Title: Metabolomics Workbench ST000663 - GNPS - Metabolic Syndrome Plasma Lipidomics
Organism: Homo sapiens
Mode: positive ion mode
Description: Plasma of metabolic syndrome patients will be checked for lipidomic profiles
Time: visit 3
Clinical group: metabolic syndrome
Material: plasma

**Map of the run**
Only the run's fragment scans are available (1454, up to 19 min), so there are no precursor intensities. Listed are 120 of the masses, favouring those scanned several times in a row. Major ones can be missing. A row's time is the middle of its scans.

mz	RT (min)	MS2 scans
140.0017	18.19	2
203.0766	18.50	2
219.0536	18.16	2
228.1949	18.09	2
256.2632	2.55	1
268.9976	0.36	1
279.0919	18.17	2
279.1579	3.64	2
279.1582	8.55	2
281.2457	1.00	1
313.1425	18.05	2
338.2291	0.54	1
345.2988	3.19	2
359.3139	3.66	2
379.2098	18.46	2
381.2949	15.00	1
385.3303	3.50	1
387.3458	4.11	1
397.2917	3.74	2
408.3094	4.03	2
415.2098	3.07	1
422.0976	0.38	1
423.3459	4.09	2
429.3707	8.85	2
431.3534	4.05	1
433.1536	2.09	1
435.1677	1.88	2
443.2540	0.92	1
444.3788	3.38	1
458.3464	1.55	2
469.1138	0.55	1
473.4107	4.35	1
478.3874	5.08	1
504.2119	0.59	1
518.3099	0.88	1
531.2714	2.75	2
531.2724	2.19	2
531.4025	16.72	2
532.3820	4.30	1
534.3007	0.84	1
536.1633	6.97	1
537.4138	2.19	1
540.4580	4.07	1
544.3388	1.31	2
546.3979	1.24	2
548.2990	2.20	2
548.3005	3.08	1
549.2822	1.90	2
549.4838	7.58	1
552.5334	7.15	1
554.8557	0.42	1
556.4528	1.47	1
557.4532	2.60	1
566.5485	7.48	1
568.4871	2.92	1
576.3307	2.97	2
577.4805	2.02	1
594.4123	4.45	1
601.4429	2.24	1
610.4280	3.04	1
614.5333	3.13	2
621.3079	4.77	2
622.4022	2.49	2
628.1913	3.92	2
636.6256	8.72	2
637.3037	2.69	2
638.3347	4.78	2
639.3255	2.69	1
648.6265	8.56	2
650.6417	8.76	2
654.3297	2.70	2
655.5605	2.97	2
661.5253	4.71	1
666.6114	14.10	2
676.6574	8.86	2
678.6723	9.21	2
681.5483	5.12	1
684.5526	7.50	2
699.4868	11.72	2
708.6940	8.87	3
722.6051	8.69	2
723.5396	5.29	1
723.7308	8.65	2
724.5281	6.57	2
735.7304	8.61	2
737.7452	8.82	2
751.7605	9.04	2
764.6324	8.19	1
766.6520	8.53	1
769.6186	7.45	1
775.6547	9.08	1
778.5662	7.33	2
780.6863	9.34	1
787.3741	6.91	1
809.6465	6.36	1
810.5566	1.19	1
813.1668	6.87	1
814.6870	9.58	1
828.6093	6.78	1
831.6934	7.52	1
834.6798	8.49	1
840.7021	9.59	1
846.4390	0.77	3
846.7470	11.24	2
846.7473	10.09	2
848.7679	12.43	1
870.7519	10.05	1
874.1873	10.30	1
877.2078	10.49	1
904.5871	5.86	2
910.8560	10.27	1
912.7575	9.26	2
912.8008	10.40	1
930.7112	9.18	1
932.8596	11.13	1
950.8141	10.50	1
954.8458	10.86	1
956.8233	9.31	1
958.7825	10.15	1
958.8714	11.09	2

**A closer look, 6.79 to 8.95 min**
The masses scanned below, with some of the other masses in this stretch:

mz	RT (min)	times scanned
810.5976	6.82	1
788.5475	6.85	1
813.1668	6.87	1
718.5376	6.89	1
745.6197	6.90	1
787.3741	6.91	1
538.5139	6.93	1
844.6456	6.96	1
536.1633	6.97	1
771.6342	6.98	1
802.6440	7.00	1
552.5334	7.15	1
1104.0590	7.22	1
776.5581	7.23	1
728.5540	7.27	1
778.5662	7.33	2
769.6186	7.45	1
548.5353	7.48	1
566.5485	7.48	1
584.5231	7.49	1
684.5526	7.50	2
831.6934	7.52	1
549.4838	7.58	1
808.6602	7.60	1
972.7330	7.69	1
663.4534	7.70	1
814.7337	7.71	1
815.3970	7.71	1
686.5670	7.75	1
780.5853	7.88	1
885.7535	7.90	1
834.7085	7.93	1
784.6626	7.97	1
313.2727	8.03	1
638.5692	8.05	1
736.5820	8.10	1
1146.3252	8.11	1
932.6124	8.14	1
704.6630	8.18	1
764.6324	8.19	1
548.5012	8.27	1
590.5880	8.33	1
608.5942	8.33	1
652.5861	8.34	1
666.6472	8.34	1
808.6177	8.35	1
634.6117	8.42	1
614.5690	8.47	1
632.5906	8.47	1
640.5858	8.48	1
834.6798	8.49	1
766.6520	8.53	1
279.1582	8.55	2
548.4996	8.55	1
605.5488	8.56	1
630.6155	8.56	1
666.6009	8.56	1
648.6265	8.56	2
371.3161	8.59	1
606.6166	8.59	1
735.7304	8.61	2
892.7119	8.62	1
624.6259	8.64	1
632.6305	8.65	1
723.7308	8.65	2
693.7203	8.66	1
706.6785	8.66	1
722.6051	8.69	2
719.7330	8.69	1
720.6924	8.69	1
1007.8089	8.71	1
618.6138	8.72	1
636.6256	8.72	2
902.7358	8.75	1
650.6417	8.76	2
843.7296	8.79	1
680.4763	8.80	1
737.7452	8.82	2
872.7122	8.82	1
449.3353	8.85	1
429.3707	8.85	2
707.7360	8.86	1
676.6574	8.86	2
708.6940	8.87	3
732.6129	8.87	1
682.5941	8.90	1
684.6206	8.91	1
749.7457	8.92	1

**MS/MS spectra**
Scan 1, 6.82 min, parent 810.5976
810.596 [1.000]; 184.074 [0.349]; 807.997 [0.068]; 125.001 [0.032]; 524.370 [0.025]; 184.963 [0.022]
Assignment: [M+H]+ of PC 38:4, C46H84NO8P (rule-based lipid annotation). Only the total of carbons and double bonds is known.
Fragment ions: 125.001 = C2H6O4P+; 184.074 = C5H15NO4P+; 524.370 = C26H55NO7P+; 810.596 = C46H85NO8P+ (precursor)

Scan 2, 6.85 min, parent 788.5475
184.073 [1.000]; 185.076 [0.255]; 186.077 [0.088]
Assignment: Likely the lipid PS 36:2 (C42H78NO10P, [M+H]+). (p = 0.84).
Fragment ions: 184.073 = C5H15NO4P+

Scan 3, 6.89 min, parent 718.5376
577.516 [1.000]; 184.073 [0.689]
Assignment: Ion formula C39H77NO8P+; adduct and structure open. (p = 1.00). Class: Glycerophospholipids.
Fragment ions: 184.073 = C5H15NO4P+; 577.516 = C37H69O4+

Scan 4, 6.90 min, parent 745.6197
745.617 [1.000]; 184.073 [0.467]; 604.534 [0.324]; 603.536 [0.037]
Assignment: [M+H]+ of SM 37:1;O2, C42H85N2O6P (rule-based lipid annotation).
Fragment ions: 184.073 = C5H15NO4P+; 745.617 = C42H86N2O6P+ (precursor)

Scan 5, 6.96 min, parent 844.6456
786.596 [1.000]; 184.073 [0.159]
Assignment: Tentative composition C47H91NO9P+. A better scan would help confirm this. (p = 0.56).
Fragment ions: 184.073 = C5H15NO4P+; 786.596 = C44H85NO8P+

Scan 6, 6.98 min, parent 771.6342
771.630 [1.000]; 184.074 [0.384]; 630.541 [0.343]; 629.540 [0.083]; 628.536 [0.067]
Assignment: Level 3: SM 39:2;O2 | C44H87N2O6P | [M+H]+.
Fragment ions: 184.074 = C5H15NO4P+; 771.630 = C44H88N2O6P+ (precursor)

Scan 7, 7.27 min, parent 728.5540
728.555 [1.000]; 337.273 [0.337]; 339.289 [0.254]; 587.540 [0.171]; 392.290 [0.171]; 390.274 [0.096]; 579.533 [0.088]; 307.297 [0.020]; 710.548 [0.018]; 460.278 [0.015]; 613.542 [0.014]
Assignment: Ion C41H79NO7P+, likely [M+H]+ of C41H78NO7P; structure open. (p = 0.97). Class: Glycerophospholipids.
Fragment ions: 337.273 = C21H37O3+; 339.289 = C21H39O3+; 390.274 = C24H38O4+•; 392.290 = C20H43NO4P+; 579.533 = C37H71O4+; 587.540 = C39H71O3+; 710.548 = C41H77NO6P+; 728.555 = C41H79NO7P+ (precursor)

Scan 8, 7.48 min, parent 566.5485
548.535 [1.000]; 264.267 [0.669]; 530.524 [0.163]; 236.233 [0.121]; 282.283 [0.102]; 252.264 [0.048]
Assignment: Ion formula C36H72NO3+; adduct and structure open. A better scan would help confirm this.

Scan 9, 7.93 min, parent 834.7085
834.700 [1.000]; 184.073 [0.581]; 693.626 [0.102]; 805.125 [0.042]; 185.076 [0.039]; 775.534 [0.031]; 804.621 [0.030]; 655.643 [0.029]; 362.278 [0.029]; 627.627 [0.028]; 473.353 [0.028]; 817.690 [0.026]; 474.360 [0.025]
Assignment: A weak lead: SM 42:0;O3, C47H97N2O7P, [M+H]+. The selected precursor is its M+1 isotope peak. (p = 0.56)

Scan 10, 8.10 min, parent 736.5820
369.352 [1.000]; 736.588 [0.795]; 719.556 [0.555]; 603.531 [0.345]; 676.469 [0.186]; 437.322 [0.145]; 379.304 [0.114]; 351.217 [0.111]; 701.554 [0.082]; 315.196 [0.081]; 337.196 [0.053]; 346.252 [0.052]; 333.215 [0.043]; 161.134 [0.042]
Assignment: Ion C47H78NO5+, likely [M+NH4]+ of C47H74O5; structure open. (p = 0.87). Class: Steroids and steroid derivatives.
Fragment ions: 161.134 = C12H17+; 315.196 = C20H27O3+; 337.196 = C26H25+; 346.252 = C25H32N+; 351.217 = C20H31O5+; 369.352 = C27H45+; 603.531 = C39H71O4+; 701.554 = C47H73O4+; 719.556 = C47H75O5+; 736.588 = C47H78NO5+ (precursor)

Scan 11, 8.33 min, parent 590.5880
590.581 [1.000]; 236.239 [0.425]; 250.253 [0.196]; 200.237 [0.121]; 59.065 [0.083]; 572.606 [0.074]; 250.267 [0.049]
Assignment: Candidate ion formulas, none certain: C39H76NO2+, score 0.39.

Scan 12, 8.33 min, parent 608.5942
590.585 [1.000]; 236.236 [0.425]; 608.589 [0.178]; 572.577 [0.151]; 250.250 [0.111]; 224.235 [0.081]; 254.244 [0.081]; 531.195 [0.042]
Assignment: A weak lead: Cer 39:1;O2, C39H77NO3, [M+H]+. (p = 0.62).
Fragment ions: 236.236 = C16H30N+; 572.577 = C39H74NO+; 590.585 = C39H76NO2+

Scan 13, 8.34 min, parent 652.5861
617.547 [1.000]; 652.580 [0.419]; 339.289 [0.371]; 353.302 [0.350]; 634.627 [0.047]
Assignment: Lipid: DG 18:1_19:1 (C40H74O5, [M+NH4]+).
Fragment ions: 339.289 = C21H39O3+; 617.547 = C40H73O4+; 652.580 = C40H78NO5+ (precursor)

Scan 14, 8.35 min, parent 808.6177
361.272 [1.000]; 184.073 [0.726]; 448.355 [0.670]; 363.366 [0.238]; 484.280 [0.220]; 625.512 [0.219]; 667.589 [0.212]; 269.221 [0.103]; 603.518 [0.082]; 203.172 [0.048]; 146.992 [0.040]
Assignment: Ion formula C47H87NO7P+; adduct and structure open. (p = 0.97). Class: Glycerophospholipids.
Fragment ions: 184.073 = C5H15NO4P+; 361.272 = C23H37O3+; 448.355 = C24H51NO4P+; 484.280 = C25H43NO6P+

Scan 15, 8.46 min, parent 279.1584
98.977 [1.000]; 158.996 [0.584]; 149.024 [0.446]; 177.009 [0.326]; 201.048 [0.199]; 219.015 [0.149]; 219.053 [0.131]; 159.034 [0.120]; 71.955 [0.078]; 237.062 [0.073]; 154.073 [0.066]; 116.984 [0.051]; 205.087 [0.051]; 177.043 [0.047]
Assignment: Reads as calcium adduct ion (CaC10H27N2O4+). (p = 0.73)

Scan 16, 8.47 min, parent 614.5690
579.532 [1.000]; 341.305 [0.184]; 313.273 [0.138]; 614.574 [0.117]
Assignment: Ion C37H76NO5+, likely [M+NH4]+ of C37H72O5; structure open. (p = 0.96). Class: Glycerolipids.
Fragment ions: 313.273 = C19H37O3+; 341.305 = C21H41O3+; 579.532 = C37H71O4+; 614.574 = C37H76NO5+ (precursor)

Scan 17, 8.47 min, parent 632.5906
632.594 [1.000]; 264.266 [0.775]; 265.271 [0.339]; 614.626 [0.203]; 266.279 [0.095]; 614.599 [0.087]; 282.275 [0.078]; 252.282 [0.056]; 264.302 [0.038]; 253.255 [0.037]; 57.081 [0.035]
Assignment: Tentative composition C39H79NNaO3+. This ion alone may not settle the call.

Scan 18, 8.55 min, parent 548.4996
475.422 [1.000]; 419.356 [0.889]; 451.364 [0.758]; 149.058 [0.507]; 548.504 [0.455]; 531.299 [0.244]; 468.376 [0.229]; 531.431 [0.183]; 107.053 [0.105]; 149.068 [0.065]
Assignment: Tentative composition C35H66NO3+. A better scan would help confirm this. Much of the strong signal is not assigned to this ion.

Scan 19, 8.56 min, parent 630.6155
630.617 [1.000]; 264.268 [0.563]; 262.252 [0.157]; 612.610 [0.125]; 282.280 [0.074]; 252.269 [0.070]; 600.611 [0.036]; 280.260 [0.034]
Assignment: Ion formula C42H80NO2+; adduct and structure open. (p = 1.00). Class: Sphingolipids.
Fragment ions: 252.269 = C17H34N+; 262.252 = C18H32N+; 264.268 = C18H34N+; 282.280 = C18H36NO+; 600.611 = C41H78NO+; 612.610 = C42H78NO+; 630.617 = C42H80NO2+ (precursor)

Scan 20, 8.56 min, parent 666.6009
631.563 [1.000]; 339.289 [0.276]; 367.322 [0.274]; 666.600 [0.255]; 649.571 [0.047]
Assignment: The fragments point to diacylglycerol: DG 18:1_20:1, C41H76O5, [M+NH4]+.
Fragment ions: 339.289 = C21H39O3+; 367.322 = C23H43O3+; 631.563 = C41H75O4+; 666.600 = C41H80NO5+ (precursor)

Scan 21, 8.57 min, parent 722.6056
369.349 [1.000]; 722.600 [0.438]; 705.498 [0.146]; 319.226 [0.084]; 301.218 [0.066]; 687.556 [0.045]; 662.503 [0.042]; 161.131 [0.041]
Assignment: A weak lead: CE 20:4;O2, C47H76O4, [M+NH4]+. A better scan would help confirm this. (p = 0.52).
Fragment ions: 301.218 = C20H29O2+; 319.226 = C20H31O3+; 369.349 = C27H45+

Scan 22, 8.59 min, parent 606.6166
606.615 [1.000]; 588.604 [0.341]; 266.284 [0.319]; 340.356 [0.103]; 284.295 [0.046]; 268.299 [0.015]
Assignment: Ion formula C40H80NO2+; adduct and structure open. (p = 1.00). Class: Sphingolipids.
Fragment ions: 266.284 = C18H36N+; 268.299 = C18H38N+; 284.295 = C18H38NO+; 340.356 = C22H46NO+; 588.604 = C40H78NO+; 606.615 = C40H80NO2+ (precursor)

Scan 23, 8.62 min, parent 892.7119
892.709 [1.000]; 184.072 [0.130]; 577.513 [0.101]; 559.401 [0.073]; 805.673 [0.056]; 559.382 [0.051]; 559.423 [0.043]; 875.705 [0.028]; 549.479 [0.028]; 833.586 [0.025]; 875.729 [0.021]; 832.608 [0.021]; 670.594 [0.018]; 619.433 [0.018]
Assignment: Tentative composition C53H99NO7P+.

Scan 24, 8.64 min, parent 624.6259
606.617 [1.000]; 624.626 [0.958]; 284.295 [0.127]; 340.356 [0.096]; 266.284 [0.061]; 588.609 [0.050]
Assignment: Lipid Cer 40:0;O2 (C40H81NO3, [M+H]+), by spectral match. Belongs to ceramide.
Fragment ions: 266.284 = C18H36N+; 284.295 = C18H38NO+; 340.356 = C22H46NO+; 588.609 = C40H78NO+; 606.617 = C40H80NO2+; 624.626 = C40H82NO3+ (precursor)

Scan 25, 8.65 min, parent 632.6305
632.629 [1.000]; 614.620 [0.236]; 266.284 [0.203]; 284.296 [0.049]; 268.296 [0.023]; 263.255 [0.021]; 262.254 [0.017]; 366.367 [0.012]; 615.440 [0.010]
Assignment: Ion formula C42H82NO2+; adduct and structure open. (p = 1.00).
Fragment ions: 262.254 = C18H32N+; 266.284 = C18H36N+; 284.296 = C18H38NO+; 614.620 = C42H80NO+; 632.629 = C42H82NO2+ (precursor)

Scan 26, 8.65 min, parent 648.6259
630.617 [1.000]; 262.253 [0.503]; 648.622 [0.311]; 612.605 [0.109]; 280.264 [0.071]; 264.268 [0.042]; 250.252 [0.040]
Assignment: Ion formula C42H82NO3+; adduct and structure open. (p = 1.00). Class: Sphingolipids.
Fragment ions: 250.252 = C17H32N+; 262.253 = C18H32N+; 264.268 = C18H34N+; 280.264 = C18H34NO+; 612.605 = C42H78NO+; 630.617 = C42H80NO2+; 648.622 = C42H82NO3+ (precursor)

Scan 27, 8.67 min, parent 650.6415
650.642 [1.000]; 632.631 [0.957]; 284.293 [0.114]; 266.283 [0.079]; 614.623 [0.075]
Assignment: Ion formula C42H84NO3+; adduct and structure open. (p = 1.00). Class: Sphingolipids.
Fragment ions: 266.283 = C18H36N+; 284.293 = C18H38NO+; 614.623 = C42H80NO+; 632.631 = C42H82NO2+; 650.642 = C42H84NO3+ (precursor)

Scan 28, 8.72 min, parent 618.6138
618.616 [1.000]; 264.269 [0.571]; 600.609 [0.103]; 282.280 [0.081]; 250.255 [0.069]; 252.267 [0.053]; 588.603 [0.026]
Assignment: Ion formula C41H80NO2+; adduct and structure open. (p = 1.00). Class: Sphingolipids.
Fragment ions: 250.255 = C17H32N+; 252.267 = C17H34N+; 264.269 = C18H34N+; 282.280 = C18H36NO+; 600.609 = C41H78NO+; 618.616 = C41H80NO2+ (precursor)

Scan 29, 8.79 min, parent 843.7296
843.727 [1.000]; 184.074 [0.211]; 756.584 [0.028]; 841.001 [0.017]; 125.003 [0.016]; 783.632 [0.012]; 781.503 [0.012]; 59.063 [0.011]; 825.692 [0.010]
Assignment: [M+H]+ of SM 44:1;O2, C49H99N2O6P (rule-based lipid annotation). Sum composition; the individual chains are not resolved.
Fragment ions: 184.074 = C5H15NO4P+; 843.727 = C49H100N2O6P+ (precursor)

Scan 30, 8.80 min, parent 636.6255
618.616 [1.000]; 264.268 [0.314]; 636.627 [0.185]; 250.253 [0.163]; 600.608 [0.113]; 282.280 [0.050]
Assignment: Lipid: Cer 41:1;O2 (C41H81NO3, [M+H]+).
Fragment ions: 250.253 = C17H32N+; 264.268 = C18H34N+; 282.280 = C18H36NO+; 600.608 = C41H78NO+; 618.616 = C41H80NO2+; 636.627 = C41H82NO3+ (precursor)

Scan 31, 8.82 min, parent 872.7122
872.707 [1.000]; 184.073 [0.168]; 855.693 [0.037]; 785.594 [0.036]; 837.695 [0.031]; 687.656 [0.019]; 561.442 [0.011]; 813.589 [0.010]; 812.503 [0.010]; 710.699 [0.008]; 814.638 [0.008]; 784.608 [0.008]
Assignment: Level 3: PC 42:1 | C50H98NO8P | [M+H]+.
Fragment ions: 184.073 = C5H15NO4P+; 710.699 = C45H92NO4+; 814.638 = C46H89NO8P+; 837.695 = C50H96NO6P+•; 872.707 = C50H99NO8P+ (precursor)

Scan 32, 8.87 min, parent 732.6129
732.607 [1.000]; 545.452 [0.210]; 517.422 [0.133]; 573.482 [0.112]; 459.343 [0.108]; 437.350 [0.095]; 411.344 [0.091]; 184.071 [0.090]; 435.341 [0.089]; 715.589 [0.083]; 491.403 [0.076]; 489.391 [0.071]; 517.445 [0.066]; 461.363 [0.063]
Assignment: Level 4: C45H82NO6+.
Fragment ions: 437.350 = C26H47NO4+•; 461.363 = C29H49O4+; 489.391 = C31H53O4+; 517.422 = C33H57O4+; 517.445 = C30H61O6+; 715.589 = C45H79O6+; 732.607 = C45H82NO6+ (precursor)

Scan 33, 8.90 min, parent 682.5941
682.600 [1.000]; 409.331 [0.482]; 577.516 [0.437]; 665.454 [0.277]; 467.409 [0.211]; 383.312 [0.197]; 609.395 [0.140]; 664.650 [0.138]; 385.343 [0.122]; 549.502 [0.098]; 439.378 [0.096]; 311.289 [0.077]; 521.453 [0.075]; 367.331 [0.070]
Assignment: [M+NH4]+ of TG 38:1, C41H76O6 (rule-based lipid annotation).
Fragment ions: 409.331 = C25H45O4+; 439.378 = C27H51O4+; 467.409 = C29H55O4+; 549.502 = C39H65O+; 577.516 = C37H69O4+; 682.600 = C41H80NO6+ (precursor)

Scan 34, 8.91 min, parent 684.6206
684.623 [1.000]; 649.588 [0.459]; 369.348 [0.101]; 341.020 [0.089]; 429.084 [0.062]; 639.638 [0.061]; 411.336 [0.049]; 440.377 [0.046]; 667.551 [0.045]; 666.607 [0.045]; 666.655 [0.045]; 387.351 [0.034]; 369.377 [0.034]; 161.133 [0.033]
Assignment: Likely the lipid Cer 43:2;O2 (C43H83NO3, [M+Na]+). This ion alone may not settle the call. (p = 0.71).
Fragment ions: 161.133 = C12H17+; 684.623 = C43H83NNaO3+ (precursor)

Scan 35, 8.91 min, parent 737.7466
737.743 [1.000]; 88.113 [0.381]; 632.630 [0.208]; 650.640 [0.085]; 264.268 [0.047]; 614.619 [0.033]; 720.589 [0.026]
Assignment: Small ions: 88.113 C5H14N+. Candidate ion formulas, none certain: C47H97N2O3+, score 0.19.

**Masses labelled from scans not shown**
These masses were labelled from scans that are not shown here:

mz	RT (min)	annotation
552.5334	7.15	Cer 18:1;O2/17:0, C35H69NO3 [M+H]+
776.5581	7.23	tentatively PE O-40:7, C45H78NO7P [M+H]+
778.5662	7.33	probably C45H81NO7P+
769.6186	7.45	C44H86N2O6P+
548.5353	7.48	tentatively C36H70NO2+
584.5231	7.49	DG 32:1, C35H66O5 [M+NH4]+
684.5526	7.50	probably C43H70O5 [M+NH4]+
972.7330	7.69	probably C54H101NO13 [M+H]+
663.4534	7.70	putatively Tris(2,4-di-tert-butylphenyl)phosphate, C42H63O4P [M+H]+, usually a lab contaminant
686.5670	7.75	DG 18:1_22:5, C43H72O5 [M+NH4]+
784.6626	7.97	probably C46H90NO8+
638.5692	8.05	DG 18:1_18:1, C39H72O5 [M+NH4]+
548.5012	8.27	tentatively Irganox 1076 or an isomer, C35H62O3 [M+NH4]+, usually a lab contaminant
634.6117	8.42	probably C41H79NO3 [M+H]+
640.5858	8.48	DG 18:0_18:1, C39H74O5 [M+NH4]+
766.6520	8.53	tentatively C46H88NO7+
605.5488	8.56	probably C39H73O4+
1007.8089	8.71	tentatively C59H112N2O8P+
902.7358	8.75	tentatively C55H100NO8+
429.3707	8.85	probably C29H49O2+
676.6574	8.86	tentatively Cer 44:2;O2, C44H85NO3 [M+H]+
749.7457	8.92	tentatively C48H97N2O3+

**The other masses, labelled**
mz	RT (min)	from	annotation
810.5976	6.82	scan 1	PC 38:4, C46H84NO8P [M+H]+
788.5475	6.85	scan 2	likely PS 36:2, C42H78NO10P [M+H]+
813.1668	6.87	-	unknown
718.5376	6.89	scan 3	C39H77NO8P+
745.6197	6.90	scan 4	SM 37:1;O2, C42H85N2O6P [M+H]+
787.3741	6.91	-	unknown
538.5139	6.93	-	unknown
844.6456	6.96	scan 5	tentatively C47H91NO9P+
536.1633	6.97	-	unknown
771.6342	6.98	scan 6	SM 39:2;O2, C44H87N2O6P [M+H]+
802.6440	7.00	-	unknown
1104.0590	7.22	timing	probably [2M+H]+ of the molecule that gives 552.5334 (Cer 18:1;O2/17:0)
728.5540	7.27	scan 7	probably C41H78NO7P [M+H]+
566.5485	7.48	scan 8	probably C36H72NO3+
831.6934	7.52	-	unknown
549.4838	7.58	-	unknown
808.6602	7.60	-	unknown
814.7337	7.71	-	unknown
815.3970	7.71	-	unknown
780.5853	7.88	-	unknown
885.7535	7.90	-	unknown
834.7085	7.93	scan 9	perhaps an isotope peak of C47H98N2O7P+
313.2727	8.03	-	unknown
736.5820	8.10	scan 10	probably C47H74O5 [M+NH4]+
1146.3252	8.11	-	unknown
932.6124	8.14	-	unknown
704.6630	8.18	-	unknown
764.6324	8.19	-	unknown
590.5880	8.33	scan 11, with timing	probably [M+H-H2O]+ of the molecule that gives 608.5942 (tentatively Cer 39:1;O2)
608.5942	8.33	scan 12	tentatively Cer 39:1;O2, C39H77NO3 [M+H]+
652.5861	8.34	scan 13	DG 18:1_19:1, C40H74O5 [M+NH4]+
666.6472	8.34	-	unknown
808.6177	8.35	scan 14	C47H87NO7P+
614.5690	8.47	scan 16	probably C37H72O5 [M+NH4]+
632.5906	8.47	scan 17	tentatively C39H79NNaO3+
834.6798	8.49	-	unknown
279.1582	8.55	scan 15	probably a calcium adduct ion
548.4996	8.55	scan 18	tentatively C35H66NO3+ (the spectrum may be mixed)
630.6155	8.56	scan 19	C42H80NO2+
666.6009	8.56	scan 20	DG 18:1_20:1, C41H76O5 [M+NH4]+
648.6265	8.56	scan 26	C42H82NO3+
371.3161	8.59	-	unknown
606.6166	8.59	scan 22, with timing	probably [M+H-H2O]+ of the molecule that gives 624.6259 (putatively Cer 40:0;O2)
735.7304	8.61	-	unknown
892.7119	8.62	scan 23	tentatively C53H99NO7P+
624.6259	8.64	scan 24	putatively Cer 40:0;O2, C40H81NO3 [M+H]+
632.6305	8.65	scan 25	C42H82NO2+
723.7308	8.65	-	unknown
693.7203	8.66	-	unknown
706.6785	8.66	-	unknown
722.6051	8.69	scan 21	tentatively CE 20:4;O2, C47H76O4 [M+NH4]+
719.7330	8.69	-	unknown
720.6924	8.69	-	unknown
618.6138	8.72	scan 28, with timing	probably [M+H-H2O]+ of the molecule that gives 636.6256 (Cer 41:1;O2)
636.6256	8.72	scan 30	Cer 41:1;O2, C41H81NO3 [M+H]+
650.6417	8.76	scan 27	C42H84NO3+
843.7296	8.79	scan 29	SM 44:1;O2, C49H99N2O6P [M+H]+
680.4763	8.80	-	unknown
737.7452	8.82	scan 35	unknown
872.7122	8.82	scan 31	PC 42:1, C50H98NO8P [M+H]+
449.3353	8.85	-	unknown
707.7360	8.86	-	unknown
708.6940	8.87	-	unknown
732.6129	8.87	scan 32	C45H82NO6+
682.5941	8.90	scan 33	TG 38:1, C41H76O6 [M+NH4]+
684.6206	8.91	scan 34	likely Cer 43:2;O2, C43H83NO3 [M+Na]+

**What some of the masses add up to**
- At 7.15 min, 2 masses probably come from one molecule, Cer 18:1;O2/17:0 (C35H69NO3): 552.5334 [M+H]+ and 1104.0590 [2M+H]+.
- At 8.33 min, 2 masses probably come from one molecule, tentatively Cer 39:1;O2 (C39H77NO3): 608.5942 [M+H]+ and 590.5880 [M+H-H2O]+.
- At 8.64 min, 2 masses probably come from one molecule, putatively Cer 40:0;O2 (C40H81NO3): 624.6259 [M+H]+ and 606.6166 [M+H-H2O]+.
- At 8.72 min, 2 masses probably come from one molecule, Cer 41:1;O2 (C41H81NO3): 636.6256 [M+H]+ and 618.6138 [M+H-H2O]+.